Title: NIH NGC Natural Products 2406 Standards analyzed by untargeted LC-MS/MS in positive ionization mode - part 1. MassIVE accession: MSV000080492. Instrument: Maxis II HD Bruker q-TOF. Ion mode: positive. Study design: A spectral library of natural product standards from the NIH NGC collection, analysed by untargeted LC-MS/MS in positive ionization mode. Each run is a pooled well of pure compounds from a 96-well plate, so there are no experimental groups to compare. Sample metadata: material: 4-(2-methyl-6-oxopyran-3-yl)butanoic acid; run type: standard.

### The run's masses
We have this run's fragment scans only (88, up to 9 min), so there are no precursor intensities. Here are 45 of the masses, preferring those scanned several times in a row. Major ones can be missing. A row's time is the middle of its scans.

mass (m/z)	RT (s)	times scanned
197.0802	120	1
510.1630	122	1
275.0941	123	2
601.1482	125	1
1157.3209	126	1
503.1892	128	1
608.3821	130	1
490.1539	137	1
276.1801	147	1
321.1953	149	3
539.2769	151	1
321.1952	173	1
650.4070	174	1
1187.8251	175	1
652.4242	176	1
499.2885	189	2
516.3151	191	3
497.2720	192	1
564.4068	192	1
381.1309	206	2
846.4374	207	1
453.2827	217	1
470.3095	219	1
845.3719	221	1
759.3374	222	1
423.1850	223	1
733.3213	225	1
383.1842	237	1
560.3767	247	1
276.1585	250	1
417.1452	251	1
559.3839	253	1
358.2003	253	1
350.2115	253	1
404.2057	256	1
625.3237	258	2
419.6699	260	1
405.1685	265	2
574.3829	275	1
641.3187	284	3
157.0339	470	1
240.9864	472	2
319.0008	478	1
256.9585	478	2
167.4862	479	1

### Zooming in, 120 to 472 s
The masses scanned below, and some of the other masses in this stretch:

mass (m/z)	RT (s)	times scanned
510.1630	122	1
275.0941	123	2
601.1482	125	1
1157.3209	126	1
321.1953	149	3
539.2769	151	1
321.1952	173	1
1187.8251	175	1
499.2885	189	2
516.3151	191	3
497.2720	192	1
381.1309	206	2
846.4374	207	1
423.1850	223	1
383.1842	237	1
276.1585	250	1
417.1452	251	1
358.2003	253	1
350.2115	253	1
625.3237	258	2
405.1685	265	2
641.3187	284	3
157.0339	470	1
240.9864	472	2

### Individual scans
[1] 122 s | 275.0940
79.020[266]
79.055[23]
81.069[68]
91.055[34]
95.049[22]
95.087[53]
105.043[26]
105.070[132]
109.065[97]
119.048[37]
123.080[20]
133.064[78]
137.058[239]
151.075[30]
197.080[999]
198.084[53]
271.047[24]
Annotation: Best ion formula, uncertain: C15H15O5+. This scan alone may not settle the call.

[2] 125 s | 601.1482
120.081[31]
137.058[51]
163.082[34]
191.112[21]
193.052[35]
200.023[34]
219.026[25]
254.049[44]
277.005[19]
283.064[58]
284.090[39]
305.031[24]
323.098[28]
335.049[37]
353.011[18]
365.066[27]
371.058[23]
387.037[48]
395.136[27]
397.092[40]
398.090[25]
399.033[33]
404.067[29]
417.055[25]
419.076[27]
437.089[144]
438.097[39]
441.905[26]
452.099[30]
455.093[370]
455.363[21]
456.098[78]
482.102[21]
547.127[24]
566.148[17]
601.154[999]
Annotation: [M+Na]+ of C27H30O14; a weak lead is isovitexin 2''-O-rhamnoside, CC1OC(OC2C(c3c(O)cc4oc(-c5ccc(O)cc5)cc(=O)c4c3O)OC(CO)C(O)C2O)C(O)C(O)C1O or something close to it. Estimated probability 0.69.
Peak formulas, by exact mass: 193.052 C10H9O4+; 305.031 C14H9O8+; 455.093 C21H20NaO10+ (loss of C6H10O4); 601.154 precursor

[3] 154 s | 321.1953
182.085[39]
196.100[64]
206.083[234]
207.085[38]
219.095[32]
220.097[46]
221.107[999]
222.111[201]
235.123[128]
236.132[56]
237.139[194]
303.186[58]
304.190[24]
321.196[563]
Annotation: Best ion formula, uncertain: C21H25N2O+. Estimated probability 0.67.
Peak formulas, by exact mass: 221.107 C15H13N2+ (loss of C6H12O); 235.123 C16H15N2+ (loss of C5H10O); 237.139 C16H17N2+ (loss of C5H8O); 303.186 C21H23N2+ (loss of H2O); 321.196 precursor

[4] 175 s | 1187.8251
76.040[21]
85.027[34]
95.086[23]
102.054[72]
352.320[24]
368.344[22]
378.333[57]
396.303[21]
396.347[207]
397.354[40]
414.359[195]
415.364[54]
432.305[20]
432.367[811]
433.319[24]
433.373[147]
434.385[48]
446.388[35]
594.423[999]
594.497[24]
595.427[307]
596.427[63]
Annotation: Best ion formula, uncertain: C60H119N2O20+. Another ion of the same compound would help confirm this.

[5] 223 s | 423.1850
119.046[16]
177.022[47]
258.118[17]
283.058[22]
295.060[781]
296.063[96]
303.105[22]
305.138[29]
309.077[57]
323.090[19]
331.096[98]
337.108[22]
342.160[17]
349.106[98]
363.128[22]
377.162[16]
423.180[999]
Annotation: Best ion formula, uncertain: C25H27O6+. This scan alone may not settle the call. Estimated probability 0.73.
Peak formulas, by exact mass: 295.060 C17H11O5+ (loss of C8H16O); 309.077 C18H13O5+ (loss of C7H14O); 349.106 C21H17O5+ (loss of C4H10O); 423.180 precursor

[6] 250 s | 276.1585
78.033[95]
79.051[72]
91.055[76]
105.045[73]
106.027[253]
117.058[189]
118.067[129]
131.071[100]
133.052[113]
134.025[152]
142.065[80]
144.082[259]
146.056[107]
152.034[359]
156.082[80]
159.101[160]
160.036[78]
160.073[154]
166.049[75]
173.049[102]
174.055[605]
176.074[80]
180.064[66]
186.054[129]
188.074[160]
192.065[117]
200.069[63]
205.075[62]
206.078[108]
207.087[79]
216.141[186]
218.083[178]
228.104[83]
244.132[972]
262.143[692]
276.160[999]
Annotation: Best ion formula, uncertain: C16H22NO3+. Estimated probability 0.83.
Peak formulas, by exact mass: 78.033 C5H4N+ (loss of C11H18O3); 91.055 C7H7+ (loss of C9H15NO3); 118.067 C8H8N+ (loss of C8H14O3); 131.071 C6H11O3+ (loss of C10H11N); 134.025 C7H4NO2+ (loss of C9H18O); 142.065 C10H8N+ (loss of C6H14O3); 144.082 C10H10N+ (loss of C6H12O3); 152.034 C7H6NO3+ (loss of C9H16); 156.082 C11H10N+ (loss of C5H12O3); 159.101 C8H15O3+ (loss of C8H7N); 166.049 C8H8NO3+ (loss of C8H14); 174.055 C10H8NO2+ (loss of C6H14O); 180.064 C9H10NO3+ (loss of C7H12); 192.065 C10H10NO3+ (loss of C6H12); 218.083 C12H12NO3+ (loss of C4H10); 228.104 C14H14NO2+; 244.132 C15H18NO2+ (loss of CH4O); 262.143 C15H20NO3+ (loss of CH2); 276.160 precursor

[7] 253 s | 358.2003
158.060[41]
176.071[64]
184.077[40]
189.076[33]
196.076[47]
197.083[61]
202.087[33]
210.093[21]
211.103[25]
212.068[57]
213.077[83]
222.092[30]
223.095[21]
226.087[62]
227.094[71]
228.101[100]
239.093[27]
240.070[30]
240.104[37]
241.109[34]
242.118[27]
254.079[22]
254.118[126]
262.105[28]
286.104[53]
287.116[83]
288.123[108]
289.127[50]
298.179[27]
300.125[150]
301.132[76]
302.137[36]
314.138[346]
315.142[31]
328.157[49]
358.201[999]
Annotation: Best ion formula, uncertain: C21H28NO4+. Estimated probability 0.52.
Peak formulas, by exact mass: 158.060 C10H8NO+; 176.071 C10H10NO2+ (loss of C11H18O2); 184.077 C12H10NO+ (loss of C9H18O3); 196.076 C13H10NO+ (loss of C8H18O3); 202.087 C12H12NO2+ (loss of C9H16O2); 210.093 C14H12NO+ (loss of C7H16O3); 212.068 C13H10NO2+ (loss of C8H18O2); 223.095 C12H15O4+ (loss of C9H13N); 226.087 C14H12NO2+ (loss of C7H16O2); 228.101 C14H14NO2+ (loss of C7H14O2); 240.104 C15H14NO2+ (loss of C6H14O2); 242.118 C15H16NO2+ (loss of C6H12O2); 254.118 C16H16NO2+ (loss of C5H12O2); 262.105 C14H16NO4+ (loss of C7H12); 288.123 C16H18NO4+ (loss of C5H10); 298.179 C19H24NO2+ (loss of C2H4O2); 300.125 C17H18NO4+ (loss of C4H10); 314.138 C18H20NO4+ (loss of C3H8); 328.157 C19H22NO4+ (loss of C2H6); 358.201 precursor

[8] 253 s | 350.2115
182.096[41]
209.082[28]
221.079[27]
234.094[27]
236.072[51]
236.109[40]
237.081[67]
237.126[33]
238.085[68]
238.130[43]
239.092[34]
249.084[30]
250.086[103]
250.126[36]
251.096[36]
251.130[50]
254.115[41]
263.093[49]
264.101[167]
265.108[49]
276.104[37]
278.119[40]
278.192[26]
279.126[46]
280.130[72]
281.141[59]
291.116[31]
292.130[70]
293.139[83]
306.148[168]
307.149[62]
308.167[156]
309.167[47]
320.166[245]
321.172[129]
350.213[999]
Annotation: Best ion formula, uncertain: C23H28NO2+. Estimated probability 0.56.
Peak formulas, by exact mass: 182.096 C13H12N+ (loss of C10H16O2); 234.094 C16H12NO+ (loss of C7H16O); 236.072 C15H10NO2+ (loss of C8H18); 236.109 C16H14NO+ (loss of C7H14O); 237.126 C17H17O+ (loss of C6H11NO); 238.085 C15H12NO2+ (loss of C8H16); 250.086 C16H12NO2+ (loss of C7H16); 254.115 C16H16NO2+ (loss of C7H12); 264.101 C17H14NO2+ (loss of C6H14); 278.119 C18H16NO2+ (loss of C5H12); 278.192 C20H24N+ (loss of C3H4O2); 292.130 C19H18NO2+ (loss of C4H10); 306.148 C20H20NO2+ (loss of C3H8); 308.167 C20H22NO2+ (loss of C3H6); 320.166 C21H22NO2+ (loss of C2H6); 350.213 precursor
Possible structures for C23H27NO2 [M+H]+ (probability): CCC1=CCC(C)(C)c2cc(N(CC)c3ccc(C(=O)O)cc3)ccc21, p=21%; CCOc1cc2c(c3c1OC(C)(C)C3)C(c1ccccc1)=NC(C)(C)C2, p=6%; CCN(c1ccc(C(=O)O)cc1)c1cc2c(cc1C)C(C)(C)CC=C2C, p=3%; other, p=70%

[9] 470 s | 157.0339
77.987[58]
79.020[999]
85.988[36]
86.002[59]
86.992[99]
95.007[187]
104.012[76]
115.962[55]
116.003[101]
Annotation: Best ion formula, uncertain: C4H13O2S2+. This scan alone may not settle the call. Estimated probability 0.68.
Peak formulas, by exact mass: 79.020 C2H7OS+ (loss of C2H6OS)

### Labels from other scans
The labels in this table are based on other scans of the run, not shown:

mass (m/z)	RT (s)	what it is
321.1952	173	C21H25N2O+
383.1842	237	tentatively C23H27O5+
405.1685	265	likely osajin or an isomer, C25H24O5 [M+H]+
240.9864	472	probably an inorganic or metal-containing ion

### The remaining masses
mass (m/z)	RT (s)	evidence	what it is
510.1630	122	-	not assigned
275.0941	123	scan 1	tentatively C15H15O5+
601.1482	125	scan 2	tentatively isovitexin 2''-O-rhamnoside or an isomer, C27H30O14 [M+Na]+
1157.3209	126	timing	probably [2M+H]+ of the molecule that gives 601.1482 (tentatively isovitexin 2''-O-rhamnoside or an isomer)
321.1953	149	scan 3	tentatively C21H25N2O+
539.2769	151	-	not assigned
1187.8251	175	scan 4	tentatively C60H119N2O20+
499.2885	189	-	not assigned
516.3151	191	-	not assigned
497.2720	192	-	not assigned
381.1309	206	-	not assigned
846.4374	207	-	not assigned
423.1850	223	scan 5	tentatively C25H27O6+
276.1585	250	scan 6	tentatively C16H22NO3+
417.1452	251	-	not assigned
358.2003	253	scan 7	tentatively C21H28NO4+
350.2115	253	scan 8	tentatively C23H28NO2+
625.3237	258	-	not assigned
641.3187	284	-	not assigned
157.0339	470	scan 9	tentatively C4H13O2S2+

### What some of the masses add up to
- At 125 s, 2 masses probably come from one molecule, tentatively isovitexin 2''-O-rhamnoside or an isomer (C27H30O14): 601.1482 [M+Na]+ and 1157.3209 [2M+H]+.